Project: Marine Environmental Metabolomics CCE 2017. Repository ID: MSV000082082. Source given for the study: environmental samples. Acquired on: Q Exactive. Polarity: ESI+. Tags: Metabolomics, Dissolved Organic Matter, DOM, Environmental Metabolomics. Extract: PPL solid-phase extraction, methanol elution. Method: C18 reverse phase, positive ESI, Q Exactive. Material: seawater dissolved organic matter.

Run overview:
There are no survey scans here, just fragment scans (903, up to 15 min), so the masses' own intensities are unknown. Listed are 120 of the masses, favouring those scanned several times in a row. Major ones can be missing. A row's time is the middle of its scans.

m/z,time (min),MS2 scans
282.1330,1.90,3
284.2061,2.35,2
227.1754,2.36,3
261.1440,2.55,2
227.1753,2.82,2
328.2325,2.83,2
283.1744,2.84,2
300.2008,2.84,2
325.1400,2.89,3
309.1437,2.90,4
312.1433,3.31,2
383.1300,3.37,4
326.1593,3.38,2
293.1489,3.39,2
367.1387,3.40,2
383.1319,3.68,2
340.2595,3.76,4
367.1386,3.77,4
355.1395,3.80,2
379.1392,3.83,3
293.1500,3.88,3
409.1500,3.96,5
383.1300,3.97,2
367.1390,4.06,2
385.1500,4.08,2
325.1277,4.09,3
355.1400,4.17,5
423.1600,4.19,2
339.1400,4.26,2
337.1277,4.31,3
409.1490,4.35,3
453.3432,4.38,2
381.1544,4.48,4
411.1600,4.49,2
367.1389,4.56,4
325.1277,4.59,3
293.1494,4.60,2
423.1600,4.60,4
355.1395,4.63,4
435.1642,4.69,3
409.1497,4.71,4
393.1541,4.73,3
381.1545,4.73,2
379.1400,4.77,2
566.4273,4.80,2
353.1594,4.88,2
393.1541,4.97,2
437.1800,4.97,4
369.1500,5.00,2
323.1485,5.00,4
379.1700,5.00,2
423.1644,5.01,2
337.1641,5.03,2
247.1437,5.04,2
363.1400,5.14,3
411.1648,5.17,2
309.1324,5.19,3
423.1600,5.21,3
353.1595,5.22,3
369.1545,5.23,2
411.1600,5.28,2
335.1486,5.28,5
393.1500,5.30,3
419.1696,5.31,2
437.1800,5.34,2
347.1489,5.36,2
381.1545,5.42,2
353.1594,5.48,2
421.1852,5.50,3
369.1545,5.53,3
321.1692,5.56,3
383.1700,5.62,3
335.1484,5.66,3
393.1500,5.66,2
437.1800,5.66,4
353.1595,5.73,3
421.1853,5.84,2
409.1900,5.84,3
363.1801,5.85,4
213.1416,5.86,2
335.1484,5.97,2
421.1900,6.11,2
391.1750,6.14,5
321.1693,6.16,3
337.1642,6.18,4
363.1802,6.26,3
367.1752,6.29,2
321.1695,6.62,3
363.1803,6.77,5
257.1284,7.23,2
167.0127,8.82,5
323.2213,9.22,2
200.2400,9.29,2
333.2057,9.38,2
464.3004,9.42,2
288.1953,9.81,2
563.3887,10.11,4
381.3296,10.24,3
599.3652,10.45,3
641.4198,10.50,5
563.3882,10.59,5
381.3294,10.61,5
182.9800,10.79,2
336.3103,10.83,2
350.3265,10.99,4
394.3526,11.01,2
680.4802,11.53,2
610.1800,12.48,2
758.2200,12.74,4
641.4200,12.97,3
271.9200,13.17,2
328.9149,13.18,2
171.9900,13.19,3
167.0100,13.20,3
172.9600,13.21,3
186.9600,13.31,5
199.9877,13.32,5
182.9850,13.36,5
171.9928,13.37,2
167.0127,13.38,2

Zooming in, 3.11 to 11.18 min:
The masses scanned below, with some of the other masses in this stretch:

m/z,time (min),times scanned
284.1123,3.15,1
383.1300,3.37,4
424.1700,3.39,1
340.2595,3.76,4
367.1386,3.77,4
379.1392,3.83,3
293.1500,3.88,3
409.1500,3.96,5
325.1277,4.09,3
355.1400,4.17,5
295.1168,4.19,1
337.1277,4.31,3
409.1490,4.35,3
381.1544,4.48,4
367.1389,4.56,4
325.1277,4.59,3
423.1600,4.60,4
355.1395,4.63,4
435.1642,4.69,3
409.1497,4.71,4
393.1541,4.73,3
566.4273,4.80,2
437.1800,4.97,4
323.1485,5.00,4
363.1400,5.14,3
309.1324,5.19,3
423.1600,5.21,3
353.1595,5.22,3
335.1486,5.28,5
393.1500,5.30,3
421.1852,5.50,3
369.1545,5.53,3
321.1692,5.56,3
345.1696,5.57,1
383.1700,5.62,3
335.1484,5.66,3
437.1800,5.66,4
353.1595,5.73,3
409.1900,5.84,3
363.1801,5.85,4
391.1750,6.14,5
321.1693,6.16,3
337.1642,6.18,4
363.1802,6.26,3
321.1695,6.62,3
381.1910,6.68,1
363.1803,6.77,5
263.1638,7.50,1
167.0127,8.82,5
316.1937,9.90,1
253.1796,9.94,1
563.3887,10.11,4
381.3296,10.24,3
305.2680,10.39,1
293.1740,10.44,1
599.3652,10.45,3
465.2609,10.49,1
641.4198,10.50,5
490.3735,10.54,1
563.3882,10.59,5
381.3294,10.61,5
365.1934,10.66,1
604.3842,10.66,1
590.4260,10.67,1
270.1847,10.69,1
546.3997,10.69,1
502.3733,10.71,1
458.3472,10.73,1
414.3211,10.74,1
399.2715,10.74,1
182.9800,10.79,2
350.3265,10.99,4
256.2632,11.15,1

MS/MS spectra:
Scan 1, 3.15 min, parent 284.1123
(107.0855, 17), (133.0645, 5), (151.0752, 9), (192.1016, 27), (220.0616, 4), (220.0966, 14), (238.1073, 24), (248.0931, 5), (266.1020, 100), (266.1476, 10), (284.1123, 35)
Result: C13H18NO6+; most likely C13H17NO6 as [M+H]+. No structure assigned. Confidence 0.94.
Peak assignments:
107.0855 C8H11+
133.0645 C9H9O+
151.0752 C9H11O2+
192.1016 C11H14NO2+
220.0966 C12H14NO3+
238.1073 C12H16NO4+
266.1020 C13H16NO5+
284.1123 C13H18NO6+ (precursor)

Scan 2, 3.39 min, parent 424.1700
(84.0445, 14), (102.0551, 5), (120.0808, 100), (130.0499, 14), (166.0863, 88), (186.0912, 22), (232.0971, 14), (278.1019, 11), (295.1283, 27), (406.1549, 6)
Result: C19H26N3O8+; most likely C19H25N3O8 as [M+H]+. No structure assigned. Confidence 1.00. Likely class: Carboxylic acids and derivatives.
Peak assignments:
84.0445 C4H6NO+
102.0551 C4H8NO2+
120.0808 C8H10N+
130.0499 C5H8NO3+
166.0863 C9H12NO2+
186.0912 C12H12NO+
232.0971 C13H14NO3+
278.1019 C14H16NO5+
295.1283 C14H19N2O5+
Candidates for C19H25N3O8 [M+H]+, with the chance of each:
NC(CCC(=O)NC(CCC(=O)NC(Cc1ccccc1)C(=O)O)C(=O)O)C(=O)O (in silico): 17%
NC(CCC(=O)NC(CCC(=O)O)C(=O)NC(Cc1ccccc1)C(=O)O)C(=O)O (in silico): 3%
other: 80%

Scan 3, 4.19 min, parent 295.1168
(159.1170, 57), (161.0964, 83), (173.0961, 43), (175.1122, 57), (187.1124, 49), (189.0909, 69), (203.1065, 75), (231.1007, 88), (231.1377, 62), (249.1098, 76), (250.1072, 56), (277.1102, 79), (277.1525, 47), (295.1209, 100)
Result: The ion is C15H19O6+. Confidence 0.97.
Peak assignments:
159.1170 C12H15+
161.0964 C11H13O+
173.0961 C12H13O+
175.1122 C12H15O+
187.1124 C13H15O+
189.0909 C12H13O2+
203.1065 C13H15O2+
231.1007 C14H15O3+
295.1209 C15H19O6+ (precursor)

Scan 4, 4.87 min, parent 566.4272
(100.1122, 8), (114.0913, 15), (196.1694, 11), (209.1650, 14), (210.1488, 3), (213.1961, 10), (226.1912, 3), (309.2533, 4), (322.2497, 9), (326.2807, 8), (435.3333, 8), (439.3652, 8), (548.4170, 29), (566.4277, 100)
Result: C30H56N5O5+; most likely C30H55N5O5 as [M+H]+. No structure assigned. Confidence 0.95. Likely class: Lactams.
Peak assignments:
100.1122 C6H14N+
114.0913 C6H12NO+
196.1694 C12H22NO+
209.1650 C12H21N2O+
210.1488 C12H20NO2+
213.1961 C12H25N2O+
226.1912 C12H24N3O+
309.2533 C18H33N2O2+
322.2497 C18H32N3O2+
326.2807 C18H36N3O2+
435.3333 C24H43N4O3+
439.3652 C24H47N4O3+
548.4170 C30H54N5O4+
566.4277 C30H56N5O5+ (precursor)

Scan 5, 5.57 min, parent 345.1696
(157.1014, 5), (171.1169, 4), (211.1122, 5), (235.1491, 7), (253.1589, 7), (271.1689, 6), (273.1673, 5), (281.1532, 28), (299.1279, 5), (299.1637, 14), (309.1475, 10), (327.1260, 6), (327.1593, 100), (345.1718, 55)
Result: The ion is C20H25O5+. Confidence 1.00.
Peak assignments:
171.1169 C13H15+
211.1122 C15H15O+
235.1491 C18H19+
253.1589 C18H21O+
271.1689 C18H23O2+
281.1532 C19H21O2+
299.1279 C18H19O4+
299.1637 C19H23O3+
309.1475 C20H21O3+
327.1593 C20H23O4+
345.1718 C20H25O5+ (precursor)

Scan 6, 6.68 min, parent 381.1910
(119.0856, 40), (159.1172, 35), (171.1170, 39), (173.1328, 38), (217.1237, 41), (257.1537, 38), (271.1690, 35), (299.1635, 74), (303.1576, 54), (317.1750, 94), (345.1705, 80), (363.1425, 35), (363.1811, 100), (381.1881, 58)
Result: C20H29O7+; most likely C20H28O7 as [M+H]+. No structure assigned. Confidence 0.93.
Peak assignments:
119.0856 C9H11+
159.1172 C12H15+
171.1170 C13H15+
173.1328 C13H17+
257.1537 C17H21O2+
271.1690 C18H23O2+
299.1635 C19H23O3+
317.1750 C19H25O4+
345.1705 C20H25O5+
363.1811 C20H27O6+
381.1881 C20H29O7+ (precursor)

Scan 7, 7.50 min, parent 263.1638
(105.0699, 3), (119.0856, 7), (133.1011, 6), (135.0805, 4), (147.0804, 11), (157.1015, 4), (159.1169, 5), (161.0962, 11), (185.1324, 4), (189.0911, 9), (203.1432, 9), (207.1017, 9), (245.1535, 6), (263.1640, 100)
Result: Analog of Eremofortin B (CC(C)=C1CC2(C)C(=CC1=O)C1OC1C(O)C2C); mass difference +14.0157, +CH2. So [M+H]+ of C16H22O3. The link is tentative.
Peak assignments:
105.0699 C8H9+
119.0856 C9H11+
133.1011 C10H13+
135.0805 C9H11O+
147.0804 C10H11O+
159.1169 C12H15+
161.0962 C11H13O+
185.1324 C14H17+
189.0911 C12H13O2+
203.1432 C14H19O+
207.1017 C12H15O3+
245.1535 C16H21O2+
263.1640 C16H23O3+ (precursor)

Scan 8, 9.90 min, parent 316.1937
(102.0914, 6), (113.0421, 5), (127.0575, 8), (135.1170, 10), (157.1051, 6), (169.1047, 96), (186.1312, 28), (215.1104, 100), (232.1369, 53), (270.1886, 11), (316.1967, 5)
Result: C16H30NO3S+; most likely C16H29NO3S as [M+H]+. No structure assigned. Confidence 0.94.
Peak assignments:
102.0914 C5H12NO+
113.0421 C6H9S+
127.0575 C7H11S+
135.1170 C10H15+
169.1047 C10H17S+
186.1312 C10H20NS+
215.1104 C11H19O2S+
232.1369 C11H22NO2S+
270.1886 C15H28NOS+
316.1967 C16H30NO3S+ (precursor)

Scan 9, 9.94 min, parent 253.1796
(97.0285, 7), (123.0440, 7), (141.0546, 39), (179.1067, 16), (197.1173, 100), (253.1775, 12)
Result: C15H25O3+; most likely C15H24O3 as [M+H]+. No structure assigned. Confidence 0.93.
Peak assignments:
97.0285 C5H5O2+
123.0440 C7H7O2+
141.0546 C7H9O3+
179.1067 C11H15O2+
197.1173 C11H17O3+
253.1775 C15H25O3+ (precursor)
Candidates for C15H24O3 [M+H]+, with the chance of each:
5,7-ditert-butyl-8-oxabicyclo[3.2.1]octane-3,6-dione, CC(C)(C)C1C(=O)C2(C(C)(C)C)CC(=O)CC1O2: 9%
CC(C)(C)CC(=O)C=CC=CC(=O)OC(C)(C)C (in silico): 4%
other: 87%

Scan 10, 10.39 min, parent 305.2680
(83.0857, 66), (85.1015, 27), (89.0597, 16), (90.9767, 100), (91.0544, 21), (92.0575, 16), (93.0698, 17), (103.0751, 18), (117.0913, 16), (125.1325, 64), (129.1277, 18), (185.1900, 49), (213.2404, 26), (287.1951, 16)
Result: The ion is C17H37O4+. Confidence 0.90. Likely class: Organooxygen compounds. A better scan would help confirm this.
Peak assignments:
83.0857 C6H11+
85.1015 C6H13+
91.0544 C7H7+
93.0698 C7H9+
103.0751 C5H11O2+
117.0913 C6H13O2+
125.1325 C9H17+
129.1277 C8H17O+
185.1900 C12H25O+

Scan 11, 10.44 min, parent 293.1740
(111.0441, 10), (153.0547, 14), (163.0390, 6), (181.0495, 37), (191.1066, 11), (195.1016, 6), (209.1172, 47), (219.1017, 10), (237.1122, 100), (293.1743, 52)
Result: C17H25O4+; most likely C17H24O4 as [M+H]+. No structure assigned. Confidence 0.84.
Peak assignments:
111.0441 C6H7O2+
153.0547 C8H9O3+
163.0390 C9H7O3+
181.0495 C9H9O4+
191.1066 C12H15O2+
195.1016 C11H15O3+
209.1172 C12H17O3+
219.1017 C13H15O3+
237.1122 C13H17O4+
293.1743 C17H25O4+ (precursor)

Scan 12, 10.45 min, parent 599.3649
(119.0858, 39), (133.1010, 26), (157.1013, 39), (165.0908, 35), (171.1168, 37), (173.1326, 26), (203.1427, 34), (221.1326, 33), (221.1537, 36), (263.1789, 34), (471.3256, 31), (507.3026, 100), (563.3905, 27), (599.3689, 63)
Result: Low-mass fragments fit 173.1326 C13H17+, 171.1168 C13H15+, 133.1010 C10H13+, 119.0858 C9H11+. Candidate ion formulas, none certain: C29H51N4O9+ 0.35; C39H52O3P+ 0.10.

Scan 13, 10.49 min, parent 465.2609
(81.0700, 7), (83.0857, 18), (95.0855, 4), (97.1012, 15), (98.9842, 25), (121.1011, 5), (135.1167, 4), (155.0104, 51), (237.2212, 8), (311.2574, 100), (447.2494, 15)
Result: Ion formula probably C22H42O8P+. Confidence 0.81. Likely class: Glycerophospholipids.
Peak assignments:
81.0700 C6H9+
83.0857 C6H11+
95.0855 C7H11+
97.1012 C7H13+
98.9842 H4O4P+
121.1011 C9H13+
135.1167 C10H15+
155.0104 C3H8O5P+
237.2212 C16H29O+
311.2574 C19H35O3+
447.2494 C22H40O7P+

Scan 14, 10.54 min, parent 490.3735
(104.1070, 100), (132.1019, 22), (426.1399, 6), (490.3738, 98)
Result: [M+H]+ of C26H51NO7; probably LDGCC 16:0, CCCCCCCCCCCCCCCC(=O)OCC(O)COC(OCC[N+](C)(C)C)C(=O)[O-] or a near isomer. Confidence 0.84.
Peak assignments:
104.1070 C5H14NO+
132.1019 C6H14NO2+
490.3738 C26H52NO7+ (precursor)

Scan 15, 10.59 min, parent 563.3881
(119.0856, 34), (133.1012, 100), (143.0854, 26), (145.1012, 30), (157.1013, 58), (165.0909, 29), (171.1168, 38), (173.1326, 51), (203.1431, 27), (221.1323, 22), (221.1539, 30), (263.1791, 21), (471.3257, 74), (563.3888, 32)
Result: C40H51O2+; most likely C40H50O2 as [M+H]+. No structure assigned. Confidence 0.80.
Peak assignments:
119.0856 C9H11+
133.1012 C10H13+
143.0854 C11H11+
145.1012 C11H13+
165.0909 C10H13O2+
171.1168 C13H15+
173.1326 C13H17+
203.1431 C14H19O+
221.1323 C17H17+
221.1539 C14H21O2+
263.1791 C20H23+
471.3257 C33H43O2+
563.3888 C40H51O2+ (precursor)

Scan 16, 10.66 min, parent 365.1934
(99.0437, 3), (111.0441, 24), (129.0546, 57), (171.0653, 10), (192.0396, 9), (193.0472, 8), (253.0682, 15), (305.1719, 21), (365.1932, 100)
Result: C18H30NaO6+; most likely C18H30O6 as [M+Na]+. No structure assigned. Confidence 0.79.
Peak assignments:
99.0437 C5H7O2+
111.0441 C6H7O2+
129.0546 C6H9O3+
171.0653 C8H11O4+
192.0396 C8H9NaO4+•
193.0472 C8H10NaO4+
253.0682 C10H14NaO6+
305.1719 C16H26NaO4+
365.1932 C18H30NaO6+ (precursor)

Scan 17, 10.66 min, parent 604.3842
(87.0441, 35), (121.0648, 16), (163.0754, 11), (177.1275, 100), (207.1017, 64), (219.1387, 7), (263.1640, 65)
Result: Likely Cc1cc(CCC(=O)OCCOCCOCCOC(=O)CCc2cc(C)c(O)c(C(C)(C)C)c2)cc(C(C)(C)C)c1O (C34H50O8, [M+NH4]+). Confidence 0.85. Likely class: Benzene and substituted derivatives.
Peak assignments:
87.0441 C4H7O2+
121.0648 C8H9O+
163.0754 C10H11O2+
177.1275 C12H17O+ (*Cc1cc(C)c(O)c(C(C)(C)C)c1)
207.1017 C12H15O3+
219.1387 C14H19O2+ (*C(=O)CCc1cc(C)c(O)c(C(C)(C)C)c1)
263.1640 C16H23O3+ (*CCOC(=O)CCc1cc(C)c(O)c(C(C)(C)C)c1)
Candidates for C34H50O8 [M+NH4]+, with the chance of each:
Cc1cc(CCC(=O)OCCOCCOCCOC(=O)CCc2cc(C)c(O)c(C(C)(C)C)c2)cc(C(C)(C)C)c1O: 85%
other: 15%

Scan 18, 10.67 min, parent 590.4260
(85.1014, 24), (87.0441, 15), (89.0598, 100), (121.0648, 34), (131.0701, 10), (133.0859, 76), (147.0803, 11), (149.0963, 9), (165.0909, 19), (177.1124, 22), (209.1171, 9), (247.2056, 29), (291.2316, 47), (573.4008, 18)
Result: Tentatively CCCCCCCCCc1ccc(OCCOCCOCCOCCOCCOCCOCCOCCO)cc1 or a related isomer (C31H56O9, [M+NH4]+). Confidence 0.52. Likely class: Phenol ethers.
Peak assignments:
85.1014 C6H13+
87.0441 C4H7O2+
121.0648 C8H9O+
131.0701 C6H11O3+
147.0803 C10H11O+
149.0963 C10H13O+
165.0909 C10H13O2+
209.1171 C12H17O3+
247.2056 C17H27O+
291.2316 C19H31O2+
573.4008 C31H57O9+
Candidates for C31H56O9 [M+NH4]+, with the chance of each:
CCCCCCCCCc1ccc(OCCOCCOCCOCCOCCOCCOCCOCCO)cc1: 30%
CCCCCCC(C)(C)c1ccc(OCCOCCOCCOCCOCCOCCOCCOCCO)cc1: 20%
other: 50%

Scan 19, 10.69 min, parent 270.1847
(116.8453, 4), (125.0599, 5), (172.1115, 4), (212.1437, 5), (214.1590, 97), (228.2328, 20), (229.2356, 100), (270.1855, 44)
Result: The ion is C18H24NO+. A better scan would help confirm this.

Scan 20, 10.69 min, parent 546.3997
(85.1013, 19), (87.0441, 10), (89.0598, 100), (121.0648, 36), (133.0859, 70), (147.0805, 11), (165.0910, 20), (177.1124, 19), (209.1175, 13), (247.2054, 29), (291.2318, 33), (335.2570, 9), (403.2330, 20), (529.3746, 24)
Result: Tentatively CCCCCCCCCc1ccc(OCCOCCOCCOCCOCCOCCOCCO)cc1 or a related isomer (C29H52O8, [M+NH4]+). Confidence 0.52. Likely class: Benzene and substituted derivatives.
Peak assignments:
85.1013 C6H13+
87.0441 C4H7O2+
121.0648 C8H9O+
147.0805 C10H11O+
165.0910 C10H13O2+
209.1175 C12H17O3+
247.2054 C17H27O+
291.2318 C19H31O2+
403.2330 C20H35O8+
529.3746 C29H53O8+
Candidates for C29H52O8 [M+NH4]+, with the chance of each:
CCCCCCCCCc1ccc(OCCOCCOCCOCCOCCOCCOCCO)cc1: 22%
CCCCCCC(C)(C)c1ccc(OCCOCCOCCOCCOCCOCCOCCO)cc1: 18%
other: 60%

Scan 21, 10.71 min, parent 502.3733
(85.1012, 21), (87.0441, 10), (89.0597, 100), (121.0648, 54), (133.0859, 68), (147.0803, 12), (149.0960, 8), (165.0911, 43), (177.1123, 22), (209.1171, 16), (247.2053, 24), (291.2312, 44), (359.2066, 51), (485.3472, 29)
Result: C27H52NO7+; most likely C27H48O7 as [M+NH4]+. No structure assigned. Confidence 1.00.
Peak assignments:
85.1012 C6H13+
87.0441 C4H7O2+
121.0648 C8H9O+
147.0803 C10H11O+
149.0960 C10H13O+
165.0911 C10H13O2+
209.1171 C12H17O3+
247.2053 C17H27O+
359.2066 C18H31O7+
485.3472 C27H49O7+
Candidates for C27H48O7 [M+NH4]+, with the chance of each:
CCCCCCC(C)(C)c1ccc(OCCOCCOCCOCCOCCOCCO)cc1: 21%
CCCCCCCCCc1ccc(OCCOCCOCCOCCOCCOCCO)cc1: 14%
other: 65%

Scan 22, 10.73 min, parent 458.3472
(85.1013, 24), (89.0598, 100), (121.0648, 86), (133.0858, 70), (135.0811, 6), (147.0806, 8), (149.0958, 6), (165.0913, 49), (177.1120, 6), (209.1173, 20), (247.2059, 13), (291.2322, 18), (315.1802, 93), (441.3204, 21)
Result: C25H48NO6+; most likely C25H44O6 as [M+NH4]+. No structure assigned. Confidence 1.00. Likely class: Benzene and substituted derivatives.
Peak assignments:
85.1013 C6H13+
121.0648 C8H9O+
135.0811 C9H11O+
147.0806 C10H11O+
149.0958 C10H13O+
165.0913 C10H13O2+
209.1173 C12H17O3+
247.2059 C17H27O+
315.1802 C16H27O6+
441.3204 C25H45O6+
Candidates for C25H44O6 [M+NH4]+, with the chance of each:
CCCCCCC(C)(C)c1ccc(OCCOCCOCCOCCOCCO)cc1: 28%
CCCCCCCCCc1ccc(OCCOCCOCCOCCOCCO)cc1: 14%
other: 58%

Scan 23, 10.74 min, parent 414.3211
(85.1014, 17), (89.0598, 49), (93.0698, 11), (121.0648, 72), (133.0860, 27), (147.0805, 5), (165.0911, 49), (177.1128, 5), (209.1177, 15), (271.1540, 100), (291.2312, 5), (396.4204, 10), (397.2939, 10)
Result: C23H44NO5+; most likely C23H40O5 as [M+NH4]+. No structure assigned. Confidence 1.00.
Peak assignments:
85.1014 C6H13+
93.0698 C7H9+
121.0648 C8H9O+
147.0805 C10H11O+
165.0911 C10H13O2+
209.1177 C12H17O3+
271.1540 C14H23O5+
397.2939 C23H41O5+

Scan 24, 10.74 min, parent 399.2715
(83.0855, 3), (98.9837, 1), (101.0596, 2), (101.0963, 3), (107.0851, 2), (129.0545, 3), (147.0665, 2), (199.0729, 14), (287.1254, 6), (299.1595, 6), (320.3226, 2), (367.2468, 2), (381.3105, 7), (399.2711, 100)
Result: Mass differences fit CH4O to 367.2468. Low-mass fragments fit 147.0665 C7H7N4+, 129.0545 C6H9O3+, 107.0851 C8H11+, 101.0963 C6H13O+, 101.0596 C5H9O2+, 83.0855 C6H11+.

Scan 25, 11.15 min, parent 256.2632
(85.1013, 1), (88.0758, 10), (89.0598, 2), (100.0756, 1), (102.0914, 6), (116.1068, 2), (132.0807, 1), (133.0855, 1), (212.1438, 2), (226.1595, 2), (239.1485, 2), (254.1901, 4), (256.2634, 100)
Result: C16H34NO+; most likely C16H33NO as [M+H]+. No structure assigned. Confidence 0.94.
Peak assignments:
85.1013 C6H13+
88.0758 C4H10NO+
100.0756 C5H10NO+
102.0914 C5H12NO+
116.1068 C6H14NO+
256.2634 C16H34NO+ (precursor)
Candidates for C16H33NO [M+H]+, with the chance of each:
Palmitamide, CCCCCCCCCCCCCCCC(N)=O: 29%
other: 71%

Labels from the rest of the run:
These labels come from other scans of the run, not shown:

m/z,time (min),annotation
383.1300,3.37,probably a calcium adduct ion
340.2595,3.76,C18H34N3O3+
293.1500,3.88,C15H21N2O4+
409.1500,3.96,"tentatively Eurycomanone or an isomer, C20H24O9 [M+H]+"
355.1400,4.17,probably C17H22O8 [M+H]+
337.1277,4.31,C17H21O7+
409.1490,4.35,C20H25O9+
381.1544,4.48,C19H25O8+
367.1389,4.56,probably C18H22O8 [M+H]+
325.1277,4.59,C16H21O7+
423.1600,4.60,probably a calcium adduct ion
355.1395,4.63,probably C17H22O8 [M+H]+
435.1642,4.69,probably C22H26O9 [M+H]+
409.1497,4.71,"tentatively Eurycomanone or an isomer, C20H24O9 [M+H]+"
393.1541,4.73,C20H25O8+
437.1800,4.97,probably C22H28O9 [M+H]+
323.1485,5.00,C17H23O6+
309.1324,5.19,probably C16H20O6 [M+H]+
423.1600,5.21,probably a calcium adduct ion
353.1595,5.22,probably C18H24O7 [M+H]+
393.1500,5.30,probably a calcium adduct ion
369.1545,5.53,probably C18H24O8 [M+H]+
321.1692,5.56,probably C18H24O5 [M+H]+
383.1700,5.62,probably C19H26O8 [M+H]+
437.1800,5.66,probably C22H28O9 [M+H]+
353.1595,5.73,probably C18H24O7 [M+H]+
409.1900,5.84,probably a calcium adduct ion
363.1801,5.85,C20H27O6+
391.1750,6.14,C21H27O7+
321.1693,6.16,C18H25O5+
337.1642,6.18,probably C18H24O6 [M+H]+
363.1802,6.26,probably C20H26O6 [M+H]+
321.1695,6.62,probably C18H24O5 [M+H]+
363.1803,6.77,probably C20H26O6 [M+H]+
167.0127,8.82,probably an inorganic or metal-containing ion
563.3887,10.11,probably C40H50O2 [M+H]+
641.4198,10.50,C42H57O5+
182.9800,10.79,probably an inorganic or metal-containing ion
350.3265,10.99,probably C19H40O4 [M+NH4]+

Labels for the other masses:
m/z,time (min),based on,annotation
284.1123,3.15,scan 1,probably C13H17NO6 [M+H]+
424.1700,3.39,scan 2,probably C19H25N3O8 [M+H]+
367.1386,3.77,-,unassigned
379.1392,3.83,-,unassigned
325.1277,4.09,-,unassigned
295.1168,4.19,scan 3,C15H19O6+
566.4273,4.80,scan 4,probably C30H55N5O5 [M+H]+
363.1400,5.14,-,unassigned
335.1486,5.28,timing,probably [M+H-H2O]+ of the molecule that gives 353.1595 (C18H24O7)
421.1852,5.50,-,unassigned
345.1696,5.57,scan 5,C20H25O5+
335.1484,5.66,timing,probably [M+H-H2O]+ of the molecule that gives 353.1595 (C18H24O7)
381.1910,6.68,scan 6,probably C20H28O7 [M+H]+
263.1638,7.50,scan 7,probably C16H22O3 [M+H]+
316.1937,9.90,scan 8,probably C16H29NO3S [M+H]+
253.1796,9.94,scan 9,probably C15H24O3 [M+H]+
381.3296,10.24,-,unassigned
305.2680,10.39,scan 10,probably C17H37O4+
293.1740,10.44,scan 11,probably C17H24O4 [M+H]+
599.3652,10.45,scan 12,unassigned
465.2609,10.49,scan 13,tentatively C22H42O8P+
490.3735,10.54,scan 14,"likely LDGCC 16:0 or an isomer, C26H51NO7 [M+H]+"
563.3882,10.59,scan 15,probably C40H50O2 [M+H]+
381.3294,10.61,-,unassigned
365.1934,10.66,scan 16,probably C18H30O6 [M+Na]+
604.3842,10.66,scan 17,"likely Cc1cc(CCC(=O)OCCOCCOCCOC(=O)CCc2cc(C)c(O)c(C(C)(C)C)c2)cc(C(C)(C)C)c1O, C34H50O8 [M+NH4]+, usually a lab contaminant"
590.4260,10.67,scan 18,"tentatively CCCCCCCCCc1ccc(OCCOCCOCCOCCOCCOCCOCCOCCO)cc1 or an isomer, C31H56O9 [M+NH4]+, usually a lab contaminant"
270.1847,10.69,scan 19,probably C18H24NO+
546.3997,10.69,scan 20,"tentatively CCCCCCCCCc1ccc(OCCOCCOCCOCCOCCOCCOCCO)cc1 or an isomer, C29H52O8 [M+NH4]+, usually a lab contaminant"
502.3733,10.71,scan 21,"probably C27H48O7 [M+NH4]+, in a PEG-type series, so probably a contaminant"
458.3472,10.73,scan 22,"probably C25H44O6 [M+NH4]+, in a PEG-type series, so probably a contaminant"
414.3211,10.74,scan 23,"probably C23H40O5 [M+NH4]+, in a PEG-type series, so probably a contaminant"
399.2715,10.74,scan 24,unassigned
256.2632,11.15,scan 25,probably C16H33NO [M+H]+

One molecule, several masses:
- At 5.22 min, 2 masses probably come from one molecule, C18H24O7: 353.1595 [M+H]+ and 335.1486 [M+H-H2O]+.
- At 5.73 min, 2 masses probably come from one molecule, C18H24O7: 353.1595 [M+H]+ and 335.1484 [M+H-H2O]+.